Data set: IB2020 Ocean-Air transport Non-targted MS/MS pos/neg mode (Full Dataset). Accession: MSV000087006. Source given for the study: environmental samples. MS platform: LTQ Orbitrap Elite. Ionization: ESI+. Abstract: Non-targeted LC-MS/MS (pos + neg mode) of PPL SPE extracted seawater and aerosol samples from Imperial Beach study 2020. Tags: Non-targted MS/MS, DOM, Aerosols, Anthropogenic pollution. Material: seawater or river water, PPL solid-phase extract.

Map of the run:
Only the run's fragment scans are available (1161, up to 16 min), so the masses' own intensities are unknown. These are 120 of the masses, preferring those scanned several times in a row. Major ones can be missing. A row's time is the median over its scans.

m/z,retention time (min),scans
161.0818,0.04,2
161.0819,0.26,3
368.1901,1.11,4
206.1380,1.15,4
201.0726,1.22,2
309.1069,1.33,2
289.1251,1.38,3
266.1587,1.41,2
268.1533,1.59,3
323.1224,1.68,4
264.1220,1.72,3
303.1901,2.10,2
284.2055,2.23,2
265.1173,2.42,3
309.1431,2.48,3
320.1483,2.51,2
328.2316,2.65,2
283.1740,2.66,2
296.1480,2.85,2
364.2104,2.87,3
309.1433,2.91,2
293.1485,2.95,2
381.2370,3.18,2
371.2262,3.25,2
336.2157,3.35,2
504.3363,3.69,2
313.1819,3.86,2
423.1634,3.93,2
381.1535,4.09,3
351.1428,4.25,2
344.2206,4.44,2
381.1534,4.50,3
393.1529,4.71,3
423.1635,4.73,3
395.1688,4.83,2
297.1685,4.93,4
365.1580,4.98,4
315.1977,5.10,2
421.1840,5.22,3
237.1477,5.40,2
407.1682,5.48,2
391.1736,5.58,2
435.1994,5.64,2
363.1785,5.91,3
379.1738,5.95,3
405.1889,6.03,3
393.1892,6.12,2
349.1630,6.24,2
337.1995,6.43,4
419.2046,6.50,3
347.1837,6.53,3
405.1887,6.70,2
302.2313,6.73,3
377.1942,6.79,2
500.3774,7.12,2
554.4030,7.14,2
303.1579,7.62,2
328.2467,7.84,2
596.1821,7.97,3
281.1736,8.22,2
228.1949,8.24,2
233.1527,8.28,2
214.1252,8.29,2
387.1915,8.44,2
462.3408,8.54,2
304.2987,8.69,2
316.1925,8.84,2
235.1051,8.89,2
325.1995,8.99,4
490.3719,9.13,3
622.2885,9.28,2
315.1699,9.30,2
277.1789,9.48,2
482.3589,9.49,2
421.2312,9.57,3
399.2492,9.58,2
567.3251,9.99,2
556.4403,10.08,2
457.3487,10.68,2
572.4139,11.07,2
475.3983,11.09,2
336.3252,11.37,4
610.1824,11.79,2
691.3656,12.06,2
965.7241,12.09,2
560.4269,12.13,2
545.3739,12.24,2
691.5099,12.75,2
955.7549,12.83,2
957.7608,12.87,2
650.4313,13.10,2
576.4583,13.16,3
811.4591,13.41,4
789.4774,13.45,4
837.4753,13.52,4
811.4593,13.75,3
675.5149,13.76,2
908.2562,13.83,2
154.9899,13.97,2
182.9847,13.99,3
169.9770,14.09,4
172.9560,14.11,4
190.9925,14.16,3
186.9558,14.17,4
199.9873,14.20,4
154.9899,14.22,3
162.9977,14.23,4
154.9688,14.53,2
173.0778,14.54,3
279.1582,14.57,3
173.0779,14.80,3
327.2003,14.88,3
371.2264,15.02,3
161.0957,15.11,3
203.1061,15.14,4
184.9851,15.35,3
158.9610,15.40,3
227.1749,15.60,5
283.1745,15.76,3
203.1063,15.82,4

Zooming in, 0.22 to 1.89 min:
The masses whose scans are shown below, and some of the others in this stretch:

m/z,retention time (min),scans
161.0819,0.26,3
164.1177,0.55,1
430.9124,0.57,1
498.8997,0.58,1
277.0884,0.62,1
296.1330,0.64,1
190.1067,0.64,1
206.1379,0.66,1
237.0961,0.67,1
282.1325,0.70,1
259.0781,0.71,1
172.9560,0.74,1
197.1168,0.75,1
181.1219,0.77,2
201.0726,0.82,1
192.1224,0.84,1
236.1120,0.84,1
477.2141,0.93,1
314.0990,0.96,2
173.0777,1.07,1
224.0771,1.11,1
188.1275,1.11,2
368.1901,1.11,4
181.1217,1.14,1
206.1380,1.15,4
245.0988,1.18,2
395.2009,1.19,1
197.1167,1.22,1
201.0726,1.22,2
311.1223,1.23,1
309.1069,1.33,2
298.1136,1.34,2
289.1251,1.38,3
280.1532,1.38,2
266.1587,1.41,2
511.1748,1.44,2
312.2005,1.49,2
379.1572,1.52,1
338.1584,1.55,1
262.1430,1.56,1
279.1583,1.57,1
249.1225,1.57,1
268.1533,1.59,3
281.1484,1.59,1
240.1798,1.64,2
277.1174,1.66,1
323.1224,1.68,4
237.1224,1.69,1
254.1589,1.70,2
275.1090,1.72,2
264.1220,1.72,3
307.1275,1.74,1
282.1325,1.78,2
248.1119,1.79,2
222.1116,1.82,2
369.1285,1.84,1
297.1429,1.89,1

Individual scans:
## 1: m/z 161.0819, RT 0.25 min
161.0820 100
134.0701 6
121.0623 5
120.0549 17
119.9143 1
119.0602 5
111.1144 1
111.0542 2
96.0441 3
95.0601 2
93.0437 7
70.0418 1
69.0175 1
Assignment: Composition C8H9N4+; not identified further.
Assigned peaks: 93.0437 C5H5N2+ loss of C3H4N2; 95.0601 C5H7N2+ loss of C3H2N2; 119.0602 C7H7N2+ loss of CH2N2; 120.0549 C6H6N3+ loss of C2H3N; 121.0623 C6H7N3+•; 134.0701 C7H8N3+ loss of HCN; 161.0820 C8H9N4+ precursor

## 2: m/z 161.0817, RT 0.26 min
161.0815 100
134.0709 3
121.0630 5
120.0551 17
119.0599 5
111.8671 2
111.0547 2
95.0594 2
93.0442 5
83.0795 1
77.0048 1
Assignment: Composition C8H9N4+; not identified further.
Assigned peaks: 93.0442 C5H5N2+ loss of C3H4N2; 95.0594 C5H7N2+ loss of C3H2N2; 119.0599 C7H7N2+ loss of CH2N2; 120.0551 C6H6N3+ loss of C2H3N; 121.0630 C6H7N3+•; 134.0709 C7H8N3+ loss of HCN; 161.0815 C8H9N4+ precursor

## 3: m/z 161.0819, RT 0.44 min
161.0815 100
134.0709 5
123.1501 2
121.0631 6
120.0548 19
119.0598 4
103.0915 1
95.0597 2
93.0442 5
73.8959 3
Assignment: Composition C8H9N4+; not identified further.
Assigned peaks: 93.0442 C5H5N2+ loss of C3H4N2; 95.0597 C5H7N2+ loss of C3H2N2; 119.0598 C7H7N2+ loss of CH2N2; 120.0548 C6H6N3+ loss of C2H3N; 121.0631 C6H7N3+•; 134.0709 C7H8N3+ loss of HCN; 161.0815 C8H9N4+ precursor

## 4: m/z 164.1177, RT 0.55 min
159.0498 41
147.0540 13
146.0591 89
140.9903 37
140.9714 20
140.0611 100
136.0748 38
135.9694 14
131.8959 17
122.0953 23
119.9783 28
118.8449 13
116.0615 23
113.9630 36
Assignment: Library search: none. Formula: undetermined. Small ions: 122.0953 C8H12N+.

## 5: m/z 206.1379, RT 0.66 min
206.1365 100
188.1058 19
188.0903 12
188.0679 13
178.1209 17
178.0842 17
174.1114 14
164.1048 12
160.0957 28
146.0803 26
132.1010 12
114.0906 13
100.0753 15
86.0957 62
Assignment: [M+H]+ of C9H19NO4; a weak lead is CC(C)CC(NC(C)C(O)O)C(=O)O or something close to it.
Assigned peaks: 86.0957 C5H12N+ loss of C4H8O4; 100.0753 C5H10NO+ loss of C4H10O3; 114.0906 C6H12NO+ loss of C3H8O3; 132.1010 C6H14NO2+ loss of C3H6O2; 146.0803 C6H12NO3+ loss of C3H8O; 160.0957 C7H14NO3+ loss of C2H6O; 174.1114 C8H16NO3+ loss of CH4O; 206.1365 C9H20NO4+ precursor
Possible structures for C9H19NO4 [M+H]+ (probability): CC(C)CC(NC(C)C(O)O)C(=O)O, p=38%; CCC(C)C(NC(C)C(O)O)C(=O)O, p=8%; none of these, p=54%

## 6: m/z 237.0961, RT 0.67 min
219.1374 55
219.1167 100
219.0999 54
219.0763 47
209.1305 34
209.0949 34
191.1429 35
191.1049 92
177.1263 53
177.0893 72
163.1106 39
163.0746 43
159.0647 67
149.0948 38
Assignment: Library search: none. Formula: undetermined.

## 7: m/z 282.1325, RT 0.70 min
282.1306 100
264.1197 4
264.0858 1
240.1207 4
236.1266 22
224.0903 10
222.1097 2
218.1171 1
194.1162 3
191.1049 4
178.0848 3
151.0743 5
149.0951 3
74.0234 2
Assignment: Ion C14H20NO5+, likely [M+H]+ of C14H19NO5; structure open. Class: Carboxylic acids and derivatives.
Assigned peaks: 74.0234 C2H4NO2+; 149.0951 C10H13O+ loss of C4H7NO4; 151.0743 C9H11O2+ loss of C5H9NO3; 178.0848 C10H12NO2+ loss of C4H8O3; 191.1049 C12H15O2+ loss of C2H5NO3; 194.1162 C11H16NO2+ loss of C3H4O3; 218.1171 C13H16NO2+ loss of CH2O2 + H2O; 224.0903 C11H14NO4+ loss of C3H6O; 236.1266 C13H18NO3+ loss of CH2O2; 240.1207 C12H18NO4+ loss of C2H2O; 282.1306 C14H20NO5+ precursor

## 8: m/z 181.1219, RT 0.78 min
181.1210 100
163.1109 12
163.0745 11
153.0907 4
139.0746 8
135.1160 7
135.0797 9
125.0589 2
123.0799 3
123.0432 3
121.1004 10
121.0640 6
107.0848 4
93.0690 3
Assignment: Ion C11H17O2+, likely [M+H]+ of C11H16O2; structure open.
Assigned peaks: 93.0690 C7H9+ loss of C4H8O2; 107.0848 C8H11+ loss of C3H6O2; 121.0640 C8H9O+ loss of C3H8O; 121.1004 C9H13+ loss of C2H4O2; 123.0432 C7H7O2+ loss of C4H10; 123.0799 C8H11O+ loss of C3H6O; 125.0589 C7H9O2+ loss of C4H8; 135.0797 C9H11O+ loss of C2H6O; 135.1160 C10H15+ loss of CH2O2; 139.0746 C8H11O2+ loss of C3H6; 153.0907 C9H13O2+ loss of C2H4; 163.1109 C11H15O+ loss of H2O; 181.1210 C11H17O2+ precursor
Possible structures for C11H16O2 [M+H]+ (probability): Dihydroactinidiolide, CC1(C)CCCC2(C)OC(=O)C=C12, p=14%; none of these, p=86%

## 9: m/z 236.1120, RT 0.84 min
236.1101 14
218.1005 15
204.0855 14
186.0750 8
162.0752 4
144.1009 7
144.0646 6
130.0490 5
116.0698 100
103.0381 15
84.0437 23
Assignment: Ion C9H18NO6+, likely [M+H]+ of C9H17NO6; structure open. Class: Carboxylic acids and derivatives.
Assigned peaks: 84.0437 C4H6NO+ loss of C5H12O5; 103.0381 C4H7O3+ loss of C5H11NO3; 116.0698 C5H10NO2+ loss of C4H8O4; 130.0490 C5H8NO3+ loss of C4H10O3; 144.0646 C6H10NO3+ loss of C3H8O3; 144.1009 C7H14NO2+ loss of C2H4O4; 162.0752 C6H12NO4+ loss of C3H6O2; 186.0750 C8H12NO4+; 204.0855 C8H14NO5+ loss of CH4O; 218.1005 C9H16NO5+ loss of H2O; 236.1101 C9H18NO6+ precursor
Possible structures for C9H17NO6 [M+H]+ (probability): COC(=O)CCC(N)C(=O)OCC(O)CO (in silico), p=14%; none of these, p=86%

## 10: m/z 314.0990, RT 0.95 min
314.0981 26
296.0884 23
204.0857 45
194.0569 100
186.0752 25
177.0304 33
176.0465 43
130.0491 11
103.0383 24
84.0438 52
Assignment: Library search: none. Candidate ion formulas, none certain: C10H21NO8P+, score 0.72; C11H21ClNO7+, score 0.12; C15H17NNaO5+, score 0.09. Top candidate: [M+H]+ of C10H20NO8P. Under C10H21NO8P+: fragment formulas: 296.0884 C10H19NO7P+, 204.0857 C8H14NO5+, 194.0569 C6H13NO4P+, 186.0752 C8H12NO4+, 177.0304 C6H10O4P+, 176.0465 C6H11NO3P+, 130.0491 C5H8NO3+, 103.0383 C4H7O3+, 84.0438 C4H6NO+. Neutral losses: H2O to 296.0884.

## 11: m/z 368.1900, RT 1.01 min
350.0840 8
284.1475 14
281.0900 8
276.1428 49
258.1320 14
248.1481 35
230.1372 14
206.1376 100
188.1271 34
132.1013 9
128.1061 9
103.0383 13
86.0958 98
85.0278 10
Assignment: Composition C15H30NO9+; not identified further.
Assigned peaks: 85.0278 C4H5O2+; 86.0958 C5H12N+; 103.0383 C4H7O3+; 128.1061 C7H14NO+; 132.1013 C6H14NO2+; 188.1271 C9H18NO3+ loss of C6H12O6; 206.1376 C9H20NO4+ loss of C6H10O5; 230.1372 C11H20NO4+ loss of C4H10O5; 248.1481 C11H22NO5+ loss of C4H8O4; 258.1320 C12H20NO5+; 276.1428 C12H22NO6+ loss of C3H8O3; 284.1475 C14H22NO5+

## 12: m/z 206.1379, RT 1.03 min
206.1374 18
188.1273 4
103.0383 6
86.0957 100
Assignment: Composition C9H20NO4+; not identified further. Class: Carboxylic acids and derivatives.
Assigned peaks: 86.0957 C5H12N+ loss of C4H8O4; 103.0383 C4H7O3+ loss of C5H13NO; 188.1273 C9H18NO3+ loss of H2O; 206.1374 C9H20NO4+ precursor

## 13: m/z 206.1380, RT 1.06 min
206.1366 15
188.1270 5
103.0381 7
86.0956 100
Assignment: Composition C9H20NO4+; not identified further. Class: Carboxylic acids and derivatives.
Assigned peaks: 86.0956 C5H12N+ loss of C4H8O4; 103.0381 C4H7O3+ loss of C5H13NO; 188.1270 C9H18NO3+ loss of H2O; 206.1366 C9H20NO4+ precursor

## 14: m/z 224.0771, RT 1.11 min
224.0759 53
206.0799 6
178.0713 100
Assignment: Ion C8H10N5O3+, likely [M+H]+ of C8H9N5O3; structure open.
Assigned peaks: 178.0713 C7H8N5O+ loss of CH2O2; 224.0759 C8H10N5O3+ precursor
Possible structures for C8H9N5O3 [M+H]+ (probability): 2-[(6-oxo-1,7-dihydropurin-2-yl)amino]propanoic acid, CC(Nc1nc2nc[nH]c2c(=O)[nH]1)C(=O)O, p=15%; N2-Carboxyethyl-guanine, O=C(O)CCNc1nc2nc[nH]c2c(=O)[nH]1, p=12%; none of these, p=73%

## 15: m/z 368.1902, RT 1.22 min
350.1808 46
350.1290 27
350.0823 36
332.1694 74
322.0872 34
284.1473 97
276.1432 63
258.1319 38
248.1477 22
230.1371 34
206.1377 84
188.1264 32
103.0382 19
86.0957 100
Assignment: Ion C15H30NO9+, likely [M+H]+ of C15H29NO9; structure open.
Assigned peaks: 86.0957 C5H12N+; 103.0382 C4H7O3+; 188.1264 C9H18NO3+ loss of C6H12O6; 206.1377 C9H20NO4+ loss of C6H10O5; 230.1371 C11H20NO4+ loss of C4H10O5; 248.1477 C11H22NO5+ loss of C4H8O4; 258.1319 C12H20NO5+; 276.1432 C12H22NO6+ loss of C3H8O3; 284.1473 C14H22NO5+; 332.1694 C15H26NO7+ loss of 2 H2O

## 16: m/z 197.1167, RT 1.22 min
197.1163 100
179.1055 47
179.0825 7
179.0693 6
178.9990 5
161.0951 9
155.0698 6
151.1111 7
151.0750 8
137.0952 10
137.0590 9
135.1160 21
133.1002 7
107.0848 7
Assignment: [M+H]+ of C11H16O3. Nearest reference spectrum Loliolide, CC1(C)CC(O)CC2(C)OC(=O)C=C12; the fit is partial, so an isomer is as likely.
Assigned peaks: 107.0848 C8H11+ loss of C3H6O3; 133.1002 C10H13+ loss of CH2O2 + H2O; 135.1160 C10H15+ loss of CH2O3; 137.0590 C8H9O2+ loss of C3H8O; 137.0952 C9H13O+ loss of C2H4O2; 151.0750 C9H11O2+ loss of C2H6O; 151.1111 C10H15O+ loss of CH2O2; 161.0951 C11H13O+ loss of 2 H2O; 179.1055 C11H15O2+ loss of H2O; 197.1163 C11H17O3+ precursor

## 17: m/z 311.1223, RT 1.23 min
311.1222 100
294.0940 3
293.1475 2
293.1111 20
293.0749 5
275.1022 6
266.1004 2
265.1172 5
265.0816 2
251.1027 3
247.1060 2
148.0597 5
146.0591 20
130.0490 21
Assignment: Ion C14H19N2O6+, likely [M+H]+ of C14H18N2O6; structure open. Class: Carboxylic acids and derivatives.
Assigned peaks: 130.0490 C5H8NO3+ loss of C9H11NO3; 146.0591 C9H8NO+ loss of C5H11NO5; 148.0597 C5H10NO4+ loss of C9H9NO2; 247.1060 C13H15N2O3+ loss of CH2O2 + H2O; 265.1172 C13H17N2O4+ loss of CH2O2; 266.1004 C13H16NO5+ loss of CH3NO; 293.1111 C14H17N2O5+ loss of H2O; 311.1222 C14H19N2O6+ precursor

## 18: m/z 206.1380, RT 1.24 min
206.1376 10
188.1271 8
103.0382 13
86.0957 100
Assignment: Composition C9H20NO4+; not identified further. Class: Carboxylic acids and derivatives.
Assigned peaks: 86.0957 C5H12N+ loss of C4H8O4; 103.0382 C4H7O3+ loss of C5H13NO; 188.1271 C9H18NO3+ loss of H2O; 206.1376 C9H20NO4+ precursor

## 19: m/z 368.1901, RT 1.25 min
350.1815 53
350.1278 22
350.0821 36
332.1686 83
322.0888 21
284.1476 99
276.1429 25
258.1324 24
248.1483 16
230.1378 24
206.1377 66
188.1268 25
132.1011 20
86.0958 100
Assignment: Ion C15H30NO9+, likely [M+H]+ of C15H29NO9; structure open.
Assigned peaks: 86.0958 C5H12N+; 132.1011 C6H14NO2+; 188.1268 C9H18NO3+ loss of C6H12O6; 206.1377 C9H20NO4+ loss of C6H10O5; 230.1378 C11H20NO4+ loss of C4H10O5; 248.1483 C11H22NO5+ loss of C4H8O4; 258.1324 C12H20NO5+; 276.1429 C12H22NO6+ loss of C3H8O3; 284.1476 C14H22NO5+; 332.1686 C15H26NO7+ loss of 2 H2O

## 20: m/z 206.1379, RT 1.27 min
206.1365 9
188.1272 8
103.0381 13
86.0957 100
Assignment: Composition C9H20NO4+; not identified further. Class: Carboxylic acids and derivatives.
Assigned peaks: 86.0957 C5H12N+ loss of C4H8O4; 103.0381 C4H7O3+ loss of C5H13NO; 188.1272 C9H18NO3+ loss of H2O; 206.1365 C9H20NO4+ precursor

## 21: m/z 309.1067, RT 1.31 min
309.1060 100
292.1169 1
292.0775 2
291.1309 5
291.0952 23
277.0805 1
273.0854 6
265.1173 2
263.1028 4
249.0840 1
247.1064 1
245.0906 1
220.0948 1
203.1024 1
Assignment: Composition C14H17N2O6+; not identified further.
Assigned peaks: 220.0948 C12H14NO3+ loss of C2H3NO3; 245.0906 C13H13N2O3+ loss of CH2O2 + H2O; 247.1064 C13H15N2O3+ loss of CH2O3; 265.1173 C13H17N2O4+ loss of CO2; 273.0854 C14H13N2O4+ loss of 2 H2O; 277.0805 C13H13N2O5+ loss of CH4O; 291.0952 C14H15N2O5+ loss of H2O; 309.1060 C14H17N2O6+ precursor
Possible structures (probability): Indicaxanthin, O=C([O-])C1=CC(=CC=[N+]2CCCC2C(=O)O)CC(C(=O)O)N1 as [M+H]+, p=21%; O=C(O)C1=NC(C(=O)O)CC(C=CNC(CCCO)C(=O)O)=C1 as [M+H-H2O]+, p=4%; none of these, p=75%

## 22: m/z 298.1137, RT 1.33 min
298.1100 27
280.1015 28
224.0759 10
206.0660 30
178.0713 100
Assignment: Composition C11H16N5O5+; not identified further.
Assigned peaks: 178.0713 C7H8N5O+ loss of C4H8O4; 206.0660 C8H8N5O2+ loss of C3H8O3; 224.0759 C8H10N5O3+ loss of C3H6O2; 280.1015 C11H14N5O4+ loss of H2O; 298.1100 C11H16N5O5+ precursor

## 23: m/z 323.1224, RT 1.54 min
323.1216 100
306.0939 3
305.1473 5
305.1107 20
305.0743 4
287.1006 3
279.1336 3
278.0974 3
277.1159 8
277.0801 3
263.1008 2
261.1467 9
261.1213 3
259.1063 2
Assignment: Composition C15H19N2O6+; not identified further.
Assigned peaks: 259.1063 C14H15N2O3+ loss of CH2O2 + H2O; 261.1213 C14H17N2O3+ loss of CH2O3; 263.1008 C13H15N2O4+ loss of C2H4O2; 277.0801 C13H13N2O5+ loss of C2H6O; 277.1159 C14H17N2O4+ loss of CH2O2; 287.1006 C15H15N2O4+ loss of 2 H2O; 305.1107 C15H17N2O5+ loss of H2O; 323.1216 C15H19N2O6+ precursor

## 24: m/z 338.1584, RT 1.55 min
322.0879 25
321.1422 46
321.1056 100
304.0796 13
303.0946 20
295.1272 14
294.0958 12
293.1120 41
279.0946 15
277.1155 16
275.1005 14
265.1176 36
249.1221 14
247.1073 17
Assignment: Likely metal adduct ion.

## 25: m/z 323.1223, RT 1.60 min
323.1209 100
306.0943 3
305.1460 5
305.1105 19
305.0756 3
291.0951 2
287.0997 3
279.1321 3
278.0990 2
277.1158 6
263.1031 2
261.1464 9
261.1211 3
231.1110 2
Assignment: Composition C15H19N2O6+; not identified further.
Assigned peaks: 231.1110 C13H15N2O2+ loss of C2H4O4; 261.1211 C14H17N2O3+ loss of CH2O3; 277.1158 C14H17N2O4+ loss of CH2O2; 279.1321 C14H19N2O4+ loss of CO2; 291.0951 C14H15N2O5+ loss of CH4O; 305.1105 C15H17N2O5+ loss of H2O; 306.0943 C15H16NO6+ loss of NH3; 323.1209 C15H19N2O6+ precursor

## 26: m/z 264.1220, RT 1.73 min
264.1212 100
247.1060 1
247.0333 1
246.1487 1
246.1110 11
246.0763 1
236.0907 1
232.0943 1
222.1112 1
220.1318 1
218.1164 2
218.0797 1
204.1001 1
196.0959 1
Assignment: Composition C14H18NO4+; not identified further.
Assigned peaks: 196.0959 C10H14NO3+ loss of C4H4O; 204.1001 C12H14NO2+ loss of C2H4O2; 218.0797 C12H12NO3+ loss of C2H6O; 218.1164 C13H16NO2+ loss of CH2O2; 220.1318 C13H18NO2+ loss of CO2; 222.1112 C12H16NO3+ loss of C2H2O; 236.0907 C12H14NO4+ loss of C2H4; 246.1110 C14H16NO3+ loss of H2O; 264.1212 C14H18NO4+ precursor

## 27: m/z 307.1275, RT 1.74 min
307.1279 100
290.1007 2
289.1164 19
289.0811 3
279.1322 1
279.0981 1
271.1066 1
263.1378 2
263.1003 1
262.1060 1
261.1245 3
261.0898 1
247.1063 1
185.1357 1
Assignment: Composition C15H19N2O5+; not identified further.
Assigned peaks: 247.1063 C13H15N2O3+ loss of C2H4O2; 262.1060 C14H16NO4+ loss of CH3NO; 263.1003 C13H15N2O4+ loss of C2H4O; 263.1378 C14H19N2O3+ loss of CO2; 271.1066 C15H15N2O3+ loss of 2 H2O; 279.1322 C14H19N2O4+ loss of CO; 289.1164 C15H17N2O4+ loss of H2O; 290.1007 C15H16NO5+ loss of NH3; 307.1279 C15H19N2O5+ precursor

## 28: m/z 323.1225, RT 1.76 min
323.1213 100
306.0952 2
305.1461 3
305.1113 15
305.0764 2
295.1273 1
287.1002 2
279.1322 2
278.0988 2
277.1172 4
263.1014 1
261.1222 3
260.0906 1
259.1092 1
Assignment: Composition C15H19N2O6+; not identified further.
Assigned peaks: 260.0906 C14H14NO4+ loss of CH5NO2; 261.1222 C14H17N2O3+ loss of CH2O3; 263.1014 C13H15N2O4+ loss of C2H4O2; 277.1172 C14H17N2O4+ loss of CH2O2; 279.1322 C14H19N2O4+ loss of CO2; 287.1002 C15H15N2O4+ loss of 2 H2O; 295.1273 C14H19N2O5+ loss of CO; 305.1113 C15H17N2O5+ loss of H2O; 306.0952 C15H16NO6+ loss of NH3; 323.1213 C15H19N2O6+ precursor

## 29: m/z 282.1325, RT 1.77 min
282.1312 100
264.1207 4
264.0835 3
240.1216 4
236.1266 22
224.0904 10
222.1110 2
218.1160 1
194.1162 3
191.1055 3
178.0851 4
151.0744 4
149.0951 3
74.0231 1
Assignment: Ion C14H20NO5+, likely [M+H]+ of C14H19NO5; structure open. Class: Carboxylic acids and derivatives.
Assigned peaks: 74.0231 C2H4NO2+; 149.0951 C10H13O+ loss of C4H7NO4; 151.0744 C9H11O2+ loss of C5H9NO3; 178.0851 C10H12NO2+ loss of C4H8O3; 191.1055 C12H15O2+ loss of C2H5NO3; 194.1162 C11H16NO2+ loss of C3H4O3; 218.1160 C13H16NO2+ loss of CH2O2 + H2O; 222.1110 C12H16NO3+ loss of C2H4O2; 224.0904 C11H14NO4+ loss of C3H6O; 236.1266 C13H18NO3+ loss of CH2O2; 240.1216 C12H18NO4+ loss of C2H2O; 264.1207 C14H18NO4+ loss of H2O; 282.1312 C14H20NO5+ precursor
Possible structures for C14H19NO5 [M+H]+ (probability): CC(=O)C=CC=C(C)C1CNC(C(=O)O)C1CC(=O)O (in silico), p=22%; none of these, p=78%

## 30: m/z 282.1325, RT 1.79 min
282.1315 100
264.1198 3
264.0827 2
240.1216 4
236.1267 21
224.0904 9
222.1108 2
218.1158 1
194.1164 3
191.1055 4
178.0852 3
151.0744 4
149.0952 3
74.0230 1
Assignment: Ion C14H20NO5+, likely [M+H]+ of C14H19NO5; structure open.
Assigned peaks: 74.0230 C2H4NO2+; 149.0952 C10H13O+ loss of C4H7NO4; 151.0744 C9H11O2+ loss of C5H9NO3; 178.0852 C10H12NO2+ loss of C4H8O3; 191.1055 C12H15O2+ loss of C2H5NO3; 194.1164 C11H16NO2+ loss of C3H4O3; 218.1158 C13H16NO2+ loss of CH2O2 + H2O; 222.1108 C12H16NO3+ loss of C2H4O2; 224.0904 C11H14NO4+ loss of C3H6O; 236.1267 C13H18NO3+ loss of CH2O2; 240.1216 C12H18NO4+ loss of C2H2O; 282.1315 C14H20NO5+ precursor

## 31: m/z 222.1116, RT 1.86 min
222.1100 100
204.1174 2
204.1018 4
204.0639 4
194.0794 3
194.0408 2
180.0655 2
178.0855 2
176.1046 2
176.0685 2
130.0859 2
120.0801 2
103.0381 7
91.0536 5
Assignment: Composition C12H16NO3+; not identified further.
Assigned peaks: 91.0536 C7H7+ loss of C5H9NO3; 103.0381 C4H7O3+ loss of C8H9N; 120.0801 C8H10N+ loss of C4H6O3; 130.0859 C6H12NO2+ loss of C6H4O; 178.0855 C10H12NO2+ loss of C2H4O; 194.0794 C10H12NO3+ loss of C2H4; 222.1100 C12H16NO3+ precursor
Possible structures for C12H15NO3 [M+H]+ (probability): 3-phenyl-2-(propanoylamino)propanoic acid, CCC(=O)NC(Cc1ccccc1)C(=O)O, p=18%; none of these, p=82%

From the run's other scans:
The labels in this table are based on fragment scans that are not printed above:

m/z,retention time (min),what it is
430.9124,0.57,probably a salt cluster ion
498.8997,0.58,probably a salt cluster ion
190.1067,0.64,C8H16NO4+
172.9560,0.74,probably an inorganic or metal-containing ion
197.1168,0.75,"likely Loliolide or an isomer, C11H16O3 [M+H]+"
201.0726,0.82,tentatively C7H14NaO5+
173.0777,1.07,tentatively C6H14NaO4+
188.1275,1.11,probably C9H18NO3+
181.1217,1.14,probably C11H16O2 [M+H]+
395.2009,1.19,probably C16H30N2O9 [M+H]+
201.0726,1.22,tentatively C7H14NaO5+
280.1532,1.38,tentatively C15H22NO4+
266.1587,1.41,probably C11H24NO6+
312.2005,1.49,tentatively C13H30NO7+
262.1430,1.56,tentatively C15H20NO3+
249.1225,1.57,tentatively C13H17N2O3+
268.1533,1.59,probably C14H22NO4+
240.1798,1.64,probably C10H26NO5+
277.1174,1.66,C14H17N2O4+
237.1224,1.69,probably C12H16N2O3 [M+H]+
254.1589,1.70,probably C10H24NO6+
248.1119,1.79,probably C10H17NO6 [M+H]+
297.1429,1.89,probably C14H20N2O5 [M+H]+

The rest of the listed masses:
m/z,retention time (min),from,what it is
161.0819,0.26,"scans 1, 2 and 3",C8H9N4+
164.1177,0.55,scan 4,unknown
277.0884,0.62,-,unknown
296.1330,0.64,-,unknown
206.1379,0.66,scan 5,"tentatively CC(C)CC(NC(C)C(O)O)C(=O)O or an isomer, C9H19NO4 [M+H]+"
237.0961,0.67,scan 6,unknown
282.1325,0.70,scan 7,probably C14H19NO5 [M+H]+
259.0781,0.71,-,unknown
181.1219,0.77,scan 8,probably C11H16O2 [M+H]+
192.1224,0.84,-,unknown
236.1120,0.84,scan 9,probably C9H17NO6 [M+H]+
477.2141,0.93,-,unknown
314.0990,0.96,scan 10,unknown
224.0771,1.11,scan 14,probably C8H9N5O3 [M+H]+
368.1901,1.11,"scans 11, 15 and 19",probably C15H29NO9 [M+H]+
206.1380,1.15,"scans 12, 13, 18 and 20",C9H20NO4+
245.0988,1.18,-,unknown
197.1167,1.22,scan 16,"tentatively Loliolide or an isomer, C11H16O3 [M+H]+"
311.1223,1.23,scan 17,probably C14H18N2O6 [M+H]+
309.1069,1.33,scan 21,C14H17N2O6+
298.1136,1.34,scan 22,C11H16N5O5+
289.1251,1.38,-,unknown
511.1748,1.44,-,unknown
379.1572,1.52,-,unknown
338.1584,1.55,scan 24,probably a metal adduct ion
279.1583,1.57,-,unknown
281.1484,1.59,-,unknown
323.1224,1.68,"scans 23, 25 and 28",C15H19N2O6+
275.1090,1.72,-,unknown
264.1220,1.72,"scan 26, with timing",probably [M+H-H2O]+ of the molecule that gives 282.1325 (C14H19NO5)
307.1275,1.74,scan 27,C15H19N2O5+
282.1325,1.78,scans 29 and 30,probably C14H19NO5 [M+H]+
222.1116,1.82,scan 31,C12H16NO3+
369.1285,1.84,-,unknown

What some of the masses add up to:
- At 1.78 min, 2 masses probably come from one molecule, C14H19NO5: 282.1325 [M+H]+ and 264.1220 [M+H-H2O]+.